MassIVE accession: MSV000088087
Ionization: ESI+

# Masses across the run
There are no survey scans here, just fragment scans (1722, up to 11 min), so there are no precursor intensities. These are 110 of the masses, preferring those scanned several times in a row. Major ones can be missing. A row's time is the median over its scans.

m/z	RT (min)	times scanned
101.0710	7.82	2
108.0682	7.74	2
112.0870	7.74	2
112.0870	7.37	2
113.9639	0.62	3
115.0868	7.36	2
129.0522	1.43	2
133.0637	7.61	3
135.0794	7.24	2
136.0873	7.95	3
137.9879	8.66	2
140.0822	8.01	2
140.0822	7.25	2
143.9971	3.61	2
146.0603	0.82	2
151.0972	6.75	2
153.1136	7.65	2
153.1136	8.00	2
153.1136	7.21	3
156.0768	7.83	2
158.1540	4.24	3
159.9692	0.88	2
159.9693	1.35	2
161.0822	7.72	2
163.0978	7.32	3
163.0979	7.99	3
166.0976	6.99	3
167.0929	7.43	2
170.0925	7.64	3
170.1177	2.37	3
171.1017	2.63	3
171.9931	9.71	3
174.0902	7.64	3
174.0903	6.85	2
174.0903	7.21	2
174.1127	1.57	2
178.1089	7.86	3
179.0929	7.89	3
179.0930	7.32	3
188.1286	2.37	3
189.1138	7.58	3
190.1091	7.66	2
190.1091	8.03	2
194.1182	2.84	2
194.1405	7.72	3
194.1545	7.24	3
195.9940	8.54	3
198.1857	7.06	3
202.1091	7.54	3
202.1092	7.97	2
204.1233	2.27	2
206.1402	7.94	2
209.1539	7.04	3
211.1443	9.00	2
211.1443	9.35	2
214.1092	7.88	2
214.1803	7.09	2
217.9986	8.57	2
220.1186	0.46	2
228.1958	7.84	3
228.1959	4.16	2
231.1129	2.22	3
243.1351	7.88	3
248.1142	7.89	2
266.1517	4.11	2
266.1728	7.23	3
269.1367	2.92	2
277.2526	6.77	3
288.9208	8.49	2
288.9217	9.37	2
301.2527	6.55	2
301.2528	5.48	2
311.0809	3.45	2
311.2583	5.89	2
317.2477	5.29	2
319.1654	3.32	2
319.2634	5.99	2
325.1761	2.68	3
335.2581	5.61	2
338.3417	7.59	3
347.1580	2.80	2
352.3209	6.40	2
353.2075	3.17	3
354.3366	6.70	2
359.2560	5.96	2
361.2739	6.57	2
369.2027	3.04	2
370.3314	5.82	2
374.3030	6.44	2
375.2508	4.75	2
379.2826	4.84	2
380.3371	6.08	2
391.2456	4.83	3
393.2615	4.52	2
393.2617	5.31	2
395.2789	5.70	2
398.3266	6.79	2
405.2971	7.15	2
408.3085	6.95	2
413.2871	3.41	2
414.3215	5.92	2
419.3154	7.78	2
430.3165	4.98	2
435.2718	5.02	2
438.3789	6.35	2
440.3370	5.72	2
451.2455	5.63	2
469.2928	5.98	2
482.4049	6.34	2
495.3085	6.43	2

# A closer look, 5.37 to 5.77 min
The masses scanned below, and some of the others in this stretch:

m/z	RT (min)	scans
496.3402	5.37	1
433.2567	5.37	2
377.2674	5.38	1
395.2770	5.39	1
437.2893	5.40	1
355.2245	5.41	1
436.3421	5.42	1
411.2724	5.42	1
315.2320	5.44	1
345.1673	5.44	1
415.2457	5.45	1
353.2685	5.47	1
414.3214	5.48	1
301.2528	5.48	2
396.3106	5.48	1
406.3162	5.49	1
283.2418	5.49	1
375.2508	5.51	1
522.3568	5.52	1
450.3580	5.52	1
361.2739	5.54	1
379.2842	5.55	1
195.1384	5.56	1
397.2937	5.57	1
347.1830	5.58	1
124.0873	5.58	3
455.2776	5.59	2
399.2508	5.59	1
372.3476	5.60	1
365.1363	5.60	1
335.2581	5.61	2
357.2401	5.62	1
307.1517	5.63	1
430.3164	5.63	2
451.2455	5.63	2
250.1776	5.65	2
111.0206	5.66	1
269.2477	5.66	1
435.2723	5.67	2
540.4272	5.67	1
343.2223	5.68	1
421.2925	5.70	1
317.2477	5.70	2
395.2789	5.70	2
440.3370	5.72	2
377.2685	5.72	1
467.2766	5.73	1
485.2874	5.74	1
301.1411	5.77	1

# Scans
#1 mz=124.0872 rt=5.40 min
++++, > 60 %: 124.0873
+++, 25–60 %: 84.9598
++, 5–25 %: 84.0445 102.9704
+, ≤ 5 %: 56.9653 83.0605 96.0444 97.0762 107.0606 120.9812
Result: Best ion formula, uncertain: C6H10N3+. The call may need more than this one scan.

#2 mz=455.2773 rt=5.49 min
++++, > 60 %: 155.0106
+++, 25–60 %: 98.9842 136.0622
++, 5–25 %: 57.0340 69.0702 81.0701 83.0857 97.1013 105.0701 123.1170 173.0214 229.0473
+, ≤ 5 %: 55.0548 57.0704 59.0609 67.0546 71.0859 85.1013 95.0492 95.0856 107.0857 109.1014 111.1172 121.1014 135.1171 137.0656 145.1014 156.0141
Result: Likely the lipid LPG O-15:1 (C21H43O8P, [M+H]+).
Fragment ions: 229.0473 = C6H14O7P+; 173.0214 = C3H10O6P+; 155.0106 = C3H8O5P+; 123.1170 = C9H15+; 109.1014 = C8H13+; 105.0701 = C8H9+; 98.9842 = H4O4P+; 97.1013 = C7H13+; 95.0856 = C7H11+; 83.0857 = C6H11+; 81.0701 = C6H9+; 71.0859 = C5H11+; 69.0702 = C5H9+; 57.0704 = C4H9+; 57.0340 = C3H5O+

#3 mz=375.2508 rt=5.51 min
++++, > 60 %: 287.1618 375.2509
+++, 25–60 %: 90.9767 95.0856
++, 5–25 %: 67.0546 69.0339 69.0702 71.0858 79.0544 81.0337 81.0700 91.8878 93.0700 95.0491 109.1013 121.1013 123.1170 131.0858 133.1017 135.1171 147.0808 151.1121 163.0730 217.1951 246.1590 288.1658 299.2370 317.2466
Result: C21H36NaO4+; most likely C21H36O4 as [M+Na]+. No structure assigned. This ion alone may not settle the call.
Fragment ions: 375.2509 = precursor; 317.2466 = C19H34NaO2+ (C2H2O2 lost); 299.2370 = C21H31O+; 287.1618 = C16H24NaO3+ (C5H12O lost); 217.1951 = C16H25+; 163.0730 = C8H12NaO2+; 151.1121 = C10H15O+; 147.0808 = C10H11O+; 135.1171 = C10H15+; 133.1017 = C10H13+; 131.0858 = C10H11+; 123.1170 = C9H15+; 121.1013 = C9H13+; 109.1013 = C8H13+; 95.0856 = C7H11+; 95.0491 = C6H7O+; 93.0700 = C7H9+; 81.0700 = C6H9+; 81.0337 = C5H5O+; 79.0544 = C6H7+; 71.0858 = C5H11+; 69.0702 = C5H9+; 69.0339 = C4H5O+; 67.0546 = C5H7+

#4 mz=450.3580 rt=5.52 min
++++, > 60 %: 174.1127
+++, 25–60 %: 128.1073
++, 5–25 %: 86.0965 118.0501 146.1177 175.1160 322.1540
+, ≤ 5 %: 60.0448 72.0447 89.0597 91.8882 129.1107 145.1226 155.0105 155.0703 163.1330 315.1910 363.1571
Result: Best ion formula, uncertain: C27H48NO4+.
Fragment ions: 174.1127 = C8H16NO3+; 163.1330 = C8H19O3+; 146.1177 = C7H16NO2+; 128.1073 = C7H14NO+; 118.0501 = C4H8NO3+; 86.0965 = C5H12N+

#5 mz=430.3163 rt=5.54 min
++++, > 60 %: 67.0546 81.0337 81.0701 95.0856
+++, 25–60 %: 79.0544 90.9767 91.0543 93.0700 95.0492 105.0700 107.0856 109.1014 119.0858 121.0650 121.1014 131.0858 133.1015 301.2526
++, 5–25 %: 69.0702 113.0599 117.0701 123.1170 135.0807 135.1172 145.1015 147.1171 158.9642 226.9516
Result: C23H44NO6+; most likely C23H40O6 as [M+NH4]+. No structure assigned.
Fragment ions: 301.2526 = C21H33O+; 147.1171 = C11H15+; 145.1015 = C11H13+; 135.1172 = C10H15+; 135.0807 = C9H11O+; 133.1015 = C10H13+; 131.0858 = C10H11+; 123.1170 = C9H15+; 121.1014 = C9H13+; 121.0650 = C8H9O+; 119.0858 = C9H11+; 117.0701 = C9H9+; 113.0599 = C6H9O2+; 109.1014 = C8H13+; 107.0856 = C8H11+; 105.0700 = C8H9+; 95.0856 = C7H11+; 95.0492 = C6H7O+; 93.0700 = C7H9+; 91.0543 = C7H7+; 81.0701 = C6H9+; 81.0337 = C5H5O+; 79.0544 = C6H7+; 69.0702 = C5H9+; 67.0546 = C5H7+

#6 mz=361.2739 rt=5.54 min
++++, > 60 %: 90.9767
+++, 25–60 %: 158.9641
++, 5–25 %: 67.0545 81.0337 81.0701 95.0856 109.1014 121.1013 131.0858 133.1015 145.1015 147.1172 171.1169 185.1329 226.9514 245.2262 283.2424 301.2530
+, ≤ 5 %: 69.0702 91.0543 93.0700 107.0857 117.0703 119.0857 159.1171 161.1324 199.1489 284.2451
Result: The ion is C23H37O3+. Much of the strong signal is not assigned to this ion.

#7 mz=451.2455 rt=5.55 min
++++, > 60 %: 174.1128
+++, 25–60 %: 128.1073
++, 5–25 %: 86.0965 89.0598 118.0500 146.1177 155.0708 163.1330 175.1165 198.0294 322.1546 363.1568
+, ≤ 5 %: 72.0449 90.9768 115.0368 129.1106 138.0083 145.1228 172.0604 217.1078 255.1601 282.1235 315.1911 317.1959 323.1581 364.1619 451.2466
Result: Comes out with scan 5, and the two masses fit one molecule, C23H40O6, as [M+NH4]+ there and [M+K]+ here. The ion is then C23H40KO6+.

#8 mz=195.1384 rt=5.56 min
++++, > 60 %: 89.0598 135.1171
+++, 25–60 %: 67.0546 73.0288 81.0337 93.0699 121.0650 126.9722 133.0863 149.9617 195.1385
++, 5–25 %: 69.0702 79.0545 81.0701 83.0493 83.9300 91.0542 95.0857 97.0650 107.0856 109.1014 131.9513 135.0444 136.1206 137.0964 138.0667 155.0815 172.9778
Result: C12H19O2+; most likely C12H18O2 as [M+H]+. No structure assigned.
Fragment ions: 195.1385 = precursor; 137.0964 = C9H13O+ (C3H6O lost); 135.1171 = C10H15+ (C2H4O2 lost); 121.0650 = C8H9O+ (C4H10O lost); 109.1014 = C8H13+ (C4H6O2 lost); 107.0856 = C8H11+ (C4H8O2 lost); 97.0650 = C6H9O+ (C6H10O lost); 95.0857 = C7H11+; 93.0699 = C7H9+; 91.0542 = C7H7+; 83.0493 = C5H7O+; 81.0701 = C6H9+; 81.0337 = C5H5O+; 79.0545 = C6H7+; 73.0288 = C3H5O2+; 69.0702 = C5H9+; 67.0546 = C5H7+

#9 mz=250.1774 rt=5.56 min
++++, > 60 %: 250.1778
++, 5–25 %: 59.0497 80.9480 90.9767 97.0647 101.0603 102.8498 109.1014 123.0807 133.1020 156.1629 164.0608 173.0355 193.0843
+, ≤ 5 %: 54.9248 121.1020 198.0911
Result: The ion is C13H25NNaO2+. This ion alone may not settle the call.

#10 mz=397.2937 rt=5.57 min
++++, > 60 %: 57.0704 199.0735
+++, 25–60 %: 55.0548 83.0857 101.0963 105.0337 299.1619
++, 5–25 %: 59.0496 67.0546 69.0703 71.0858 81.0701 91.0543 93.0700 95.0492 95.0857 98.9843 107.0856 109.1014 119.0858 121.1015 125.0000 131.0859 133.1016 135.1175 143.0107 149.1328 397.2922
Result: Small ions: 149.1328 C11H17+, 135.1175 C10H15+, 133.1016 C10H13+, 131.0859 C10H11+, 121.1015 C9H13+, 119.0858 C9H11+, 109.1014 C8H13+, 107.0856 C8H11+, 101.0963 C6H13O+, 95.0857 C7H11+, 95.0492 C6H7O+, 93.0700 C7H9+, 91.0543 C7H7+, 83.0857 C6H11+, 81.0701 C6H9+, 71.0858 C5H11+, 69.0703 C5H9+, 67.0546 C5H7+, 59.0496 C3H7O+, 57.0704 C4H9+, 55.0548 C4H7+. No confident formula. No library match.

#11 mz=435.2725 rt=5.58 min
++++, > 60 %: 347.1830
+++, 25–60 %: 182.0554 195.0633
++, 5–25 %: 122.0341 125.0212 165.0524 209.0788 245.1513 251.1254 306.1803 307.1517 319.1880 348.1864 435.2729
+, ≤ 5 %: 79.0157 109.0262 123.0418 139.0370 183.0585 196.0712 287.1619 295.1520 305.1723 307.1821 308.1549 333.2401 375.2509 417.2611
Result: Elutes with scan 5, and together they fit one molecule, C23H40O6, as [M+NH4]+ there and [M+Na]+ here. That would make the ion C23H40NaO6+.
Fragment ions: 435.2729 = precursor; 417.2611 = C23H38NaO5+ (H2O lost); 347.1830 = C18H28NaO5+ (C5H12O lost); 319.1880 = C17H28NaO4+; 307.1517 = C15H24NaO5+; 305.1723 = C16H26NaO4+; 251.1254 = C12H20NaO4+; 245.1513 = C14H22NaO2+; 209.0788 = C9H14NaO4+; 195.0633 = C8H12NaO4+; 165.0524 = C7H10NaO3+; 139.0370 = C5H8NaO3+; 125.0212 = C4H6NaO3+; 123.0418 = C5H8NaO2+

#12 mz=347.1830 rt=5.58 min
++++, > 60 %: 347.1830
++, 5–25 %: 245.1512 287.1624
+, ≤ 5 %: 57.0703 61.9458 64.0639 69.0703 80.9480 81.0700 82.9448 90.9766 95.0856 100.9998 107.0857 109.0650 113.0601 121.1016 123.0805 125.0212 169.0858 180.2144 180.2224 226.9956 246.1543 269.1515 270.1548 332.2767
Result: Best ion formula, uncertain: C18H28NaO5+.
Fragment ions: 347.1830 = precursor; 287.1624 = C16H24NaO3+ (C2H4O2 lost); 269.1515 = C16H22NaO2+ (C2H6O3 lost); 245.1512 = C14H22NaO2+; 169.0858 = C9H13O3+; 125.0212 = C4H6NaO3+; 123.0805 = C8H11O+; 121.1016 = C9H13+; 113.0601 = C6H9O2+; 109.0650 = C7H9O+; 107.0857 = C8H11+; 95.0856 = C7H11+; 81.0700 = C6H9+; 69.0703 = C5H9+; 57.0703 = C4H9+
Structure candidates for C18H28O5 [M+Na]+, most likely first: 14% Lactapiperanol D, COC1OCC2(O)C(OC(C)=O)C3CC(C)(C)CC3C3(C)CC132; 86% none of these

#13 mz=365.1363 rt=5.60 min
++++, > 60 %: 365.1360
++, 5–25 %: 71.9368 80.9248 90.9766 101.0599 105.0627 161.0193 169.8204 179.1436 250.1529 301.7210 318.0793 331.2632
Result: Best ion formula, uncertain: C20H22NaO5+. A better scan would help confirm this.

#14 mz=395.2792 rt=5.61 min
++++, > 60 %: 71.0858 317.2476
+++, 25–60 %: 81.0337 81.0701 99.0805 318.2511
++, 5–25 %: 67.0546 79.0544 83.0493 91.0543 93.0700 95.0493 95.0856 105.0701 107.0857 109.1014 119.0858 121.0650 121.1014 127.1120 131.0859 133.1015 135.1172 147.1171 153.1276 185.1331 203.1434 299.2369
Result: Best ion formula, uncertain: C23H39O5+. This ion alone may not settle the call.
Fragment ions: 317.2476 = C21H33O2+ (C2H6O3 lost); 299.2369 = C21H31O+; 203.1434 = C14H19O+; 185.1331 = C14H17+; 153.1276 = C10H17O+; 147.1171 = C11H15+; 135.1172 = C10H15+; 133.1015 = C10H13+; 131.0859 = C10H11+; 127.1120 = C8H15O+; 121.1014 = C9H13+; 121.0650 = C8H9O+; 119.0858 = C9H11+; 109.1014 = C8H13+; 107.0857 = C8H11+; 105.0701 = C8H9+; 99.0805 = C6H11O+; 95.0856 = C7H11+; 95.0493 = C6H7O+; 93.0700 = C7H9+; 91.0543 = C7H7+; 83.0493 = C5H7O+; 81.0701 = C6H9+; 81.0337 = C5H5O+; 79.0544 = C6H7+; 71.0858 = C5H11+; 67.0546 = C5H7+

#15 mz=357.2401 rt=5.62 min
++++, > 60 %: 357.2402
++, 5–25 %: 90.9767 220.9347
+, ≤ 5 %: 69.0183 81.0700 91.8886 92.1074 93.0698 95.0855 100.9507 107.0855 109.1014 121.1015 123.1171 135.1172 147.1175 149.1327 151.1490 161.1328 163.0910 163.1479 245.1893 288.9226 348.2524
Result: Best ion formula, uncertain: C21H34NaO3+. May be an in-source fragment.

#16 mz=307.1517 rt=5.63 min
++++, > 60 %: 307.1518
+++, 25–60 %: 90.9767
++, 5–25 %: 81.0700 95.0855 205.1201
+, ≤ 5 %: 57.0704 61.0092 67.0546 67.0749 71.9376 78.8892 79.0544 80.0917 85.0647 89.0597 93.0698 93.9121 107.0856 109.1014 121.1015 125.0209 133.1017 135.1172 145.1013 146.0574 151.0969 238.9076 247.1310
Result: Best ion formula, uncertain: C15H24NaO5+.

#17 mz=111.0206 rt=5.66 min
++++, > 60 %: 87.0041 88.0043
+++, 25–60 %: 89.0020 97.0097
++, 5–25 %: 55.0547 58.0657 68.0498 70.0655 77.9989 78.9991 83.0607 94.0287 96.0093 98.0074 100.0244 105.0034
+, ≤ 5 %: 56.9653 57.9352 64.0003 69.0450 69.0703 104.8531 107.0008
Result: No confident formula. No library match.

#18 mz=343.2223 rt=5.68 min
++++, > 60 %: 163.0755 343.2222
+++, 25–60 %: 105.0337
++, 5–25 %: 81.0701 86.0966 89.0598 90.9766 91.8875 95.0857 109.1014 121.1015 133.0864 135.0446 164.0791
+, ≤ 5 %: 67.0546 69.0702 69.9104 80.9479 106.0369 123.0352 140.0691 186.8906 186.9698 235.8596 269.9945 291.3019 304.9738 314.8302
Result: Small ions: 133.0864 C6H13O3+, 121.1015 C9H13+, 109.1014 C8H13+, 95.0857 C7H11+, 89.0598 C4H9O2+, 86.0966 C5H12N+, 81.0701 C6H9+, 69.0702 C5H9+. Formula candidates: C17H31N2O5+ 0.20. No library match.

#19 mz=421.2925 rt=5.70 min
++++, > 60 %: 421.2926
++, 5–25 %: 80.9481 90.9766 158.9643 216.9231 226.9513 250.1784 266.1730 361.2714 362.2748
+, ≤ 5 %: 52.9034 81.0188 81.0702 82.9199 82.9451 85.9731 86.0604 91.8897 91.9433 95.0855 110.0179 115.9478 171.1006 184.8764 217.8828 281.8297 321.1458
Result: Best ion formula, uncertain: C23H42NaO5+. A better scan would help confirm this.

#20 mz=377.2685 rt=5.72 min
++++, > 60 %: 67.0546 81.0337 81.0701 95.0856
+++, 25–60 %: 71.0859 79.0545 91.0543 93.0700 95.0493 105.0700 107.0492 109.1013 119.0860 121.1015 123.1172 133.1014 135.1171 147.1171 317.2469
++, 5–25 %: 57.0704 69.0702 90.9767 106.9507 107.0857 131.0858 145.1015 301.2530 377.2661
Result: The ion is C23H37O4+.
Fragment ions: 377.2661 = precursor; 301.2530 = C21H33O+ (C2H4O3 lost); 147.1171 = C11H15+; 145.1015 = C11H13+; 135.1171 = C10H15+; 133.1014 = C10H13+; 131.0858 = C10H11+; 123.1172 = C9H15+; 121.1015 = C9H13+; 119.0860 = C9H11+; 109.1013 = C8H13+; 107.0857 = C8H11+; 107.0492 = C7H7O+; 105.0700 = C8H9+; 95.0856 = C7H11+; 95.0493 = C6H7O+; 93.0700 = C7H9+; 91.0543 = C7H7+; 81.0701 = C6H9+; 81.0337 = C5H5O+; 79.0545 = C6H7+; 71.0859 = C5H11+; 69.0702 = C5H9+; 67.0546 = C5H7+; 57.0704 = C4H9+

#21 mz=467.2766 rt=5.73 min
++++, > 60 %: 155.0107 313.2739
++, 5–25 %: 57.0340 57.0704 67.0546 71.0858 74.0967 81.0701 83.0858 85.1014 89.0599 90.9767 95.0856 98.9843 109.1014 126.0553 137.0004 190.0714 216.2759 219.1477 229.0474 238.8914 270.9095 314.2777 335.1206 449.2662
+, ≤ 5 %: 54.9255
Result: Best ion formula, uncertain: C22H44O8P+.
Fragment ions: 449.2662 = C22H42O7P+ (H2O lost); 313.2739 = C19H37O3+; 229.0474 = C6H14O7P+; 155.0107 = C3H8O5P+; 137.0004 = C3H6O4P+; 109.1014 = C8H13+; 98.9843 = H4O4P+; 95.0856 = C7H11+; 89.0599 = C4H9O2+; 85.1014 = C6H13+; 83.0858 = C6H11+; 81.0701 = C6H9+; 71.0858 = C5H11+; 67.0546 = C5H7+; 57.0704 = C4H9+; 57.0340 = C3H5O+

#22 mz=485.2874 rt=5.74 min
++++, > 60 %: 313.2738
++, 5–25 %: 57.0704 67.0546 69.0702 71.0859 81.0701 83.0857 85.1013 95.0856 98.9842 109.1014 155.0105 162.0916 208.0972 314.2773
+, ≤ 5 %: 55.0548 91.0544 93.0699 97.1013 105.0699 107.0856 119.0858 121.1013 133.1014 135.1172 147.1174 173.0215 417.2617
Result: Tentatively the lipid LPG 16:0 (C22H45O9P, [M+H]+).
Fragment ions: 417.2617 = C18H42O8P+ (C4H4O lost); 313.2738 = C19H37O3+; 155.0105 = C3H8O5P+; 109.1014 = C8H13+; 98.9842 = H4O4P+; 95.0856 = C7H11+; 85.1013 = C6H13+; 83.0857 = C6H11+; 81.0701 = C6H9+; 71.0859 = C5H11+; 69.0702 = C5H9+; 67.0546 = C5H7+; 57.0704 = C4H9+

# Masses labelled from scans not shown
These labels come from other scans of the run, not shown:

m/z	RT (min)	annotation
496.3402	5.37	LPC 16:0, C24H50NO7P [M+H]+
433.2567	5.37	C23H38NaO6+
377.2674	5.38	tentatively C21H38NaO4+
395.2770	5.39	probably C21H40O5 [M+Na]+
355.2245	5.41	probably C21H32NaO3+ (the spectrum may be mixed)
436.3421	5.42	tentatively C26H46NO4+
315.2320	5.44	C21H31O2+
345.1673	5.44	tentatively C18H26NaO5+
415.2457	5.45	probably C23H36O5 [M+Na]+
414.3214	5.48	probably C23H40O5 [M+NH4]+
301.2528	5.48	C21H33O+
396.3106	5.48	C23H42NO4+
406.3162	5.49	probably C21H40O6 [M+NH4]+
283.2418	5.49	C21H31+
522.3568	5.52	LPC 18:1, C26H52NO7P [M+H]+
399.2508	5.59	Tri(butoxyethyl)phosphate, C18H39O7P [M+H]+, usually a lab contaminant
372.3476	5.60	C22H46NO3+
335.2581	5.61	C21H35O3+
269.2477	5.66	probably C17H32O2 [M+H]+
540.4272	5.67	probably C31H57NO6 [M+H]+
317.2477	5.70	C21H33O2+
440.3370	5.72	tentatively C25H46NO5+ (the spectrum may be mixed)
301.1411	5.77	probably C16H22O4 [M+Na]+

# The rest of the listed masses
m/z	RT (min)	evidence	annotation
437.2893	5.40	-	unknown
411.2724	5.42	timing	probably [M+Na]+ of the molecule that gives 406.3162 (C21H40O6)
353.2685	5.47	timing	probably [M+H]+ of the molecule that gives 375.2508 (C21H36O4)
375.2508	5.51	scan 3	probably C21H36O4 [M+Na]+
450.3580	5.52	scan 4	tentatively C27H48NO4+
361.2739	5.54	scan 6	probably C23H37O3+ (the spectrum may be mixed)
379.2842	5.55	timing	probably [M+H-H2O]+ of the molecule that gives 414.3214 (C23H40O5)
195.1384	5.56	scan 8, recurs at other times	probably C12H18O2 [M+H]+ (perhaps background, or a peak's tail)
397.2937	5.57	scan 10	unknown
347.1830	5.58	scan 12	tentatively C18H28NaO5+
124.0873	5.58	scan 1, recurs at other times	tentatively C6H10N3+ (perhaps background, or a peak's tail)
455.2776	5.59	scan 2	likely LPG O-15:1, C21H43O8P [M+H]+
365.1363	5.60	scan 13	tentatively C20H22NaO5+
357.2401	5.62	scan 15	tentatively C21H34NaO3+
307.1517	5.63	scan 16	tentatively C15H24NaO5+
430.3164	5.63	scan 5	probably C23H40O6 [M+NH4]+
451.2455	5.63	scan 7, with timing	probably [M+K]+ of the molecule that gives 430.3164 (C23H40O6)
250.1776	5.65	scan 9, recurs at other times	probably C13H25NNaO2+ (perhaps background, or a peak's tail)
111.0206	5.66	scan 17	unknown
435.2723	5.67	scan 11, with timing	probably [M+Na]+ of the molecule that gives 430.3164 (C23H40O6)
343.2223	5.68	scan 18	unknown
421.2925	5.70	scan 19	tentatively C23H42NaO5+
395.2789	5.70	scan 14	tentatively C23H39O5+
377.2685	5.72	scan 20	C23H37O4+
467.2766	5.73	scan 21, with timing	probably [M+H-H2O]+ of the molecule that gives 485.2874 (tentatively LPG 16:0)
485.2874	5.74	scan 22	tentatively LPG 16:0, C22H45O9P [M+H]+

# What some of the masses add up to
- At 5.48 min, 2 masses probably come from one molecule, C23H40O5: 414.3214 [M+NH4]+ and 379.2842 [M+H-H2O]+.
- At 5.49 min, 2 masses probably come from one molecule, C21H40O6: 406.3162 [M+NH4]+ and 411.2724 [M+Na]+.
- At 5.51 min, 2 masses probably come from one molecule, C21H36O4: 375.2508 [M+Na]+ and 353.2685 [M+H]+.
- At 5.63 min, 3 masses probably come from one molecule, C23H40O6: 430.3164 [M+NH4]+, 435.2723 [M+Na]+ and 451.2455 [M+K]+.
- At 5.74 min, 2 masses probably come from one molecule, tentatively LPG 16:0 (C22H45O9P): 485.2874 [M+H]+ and 467.2766 [M+H-H2O]+.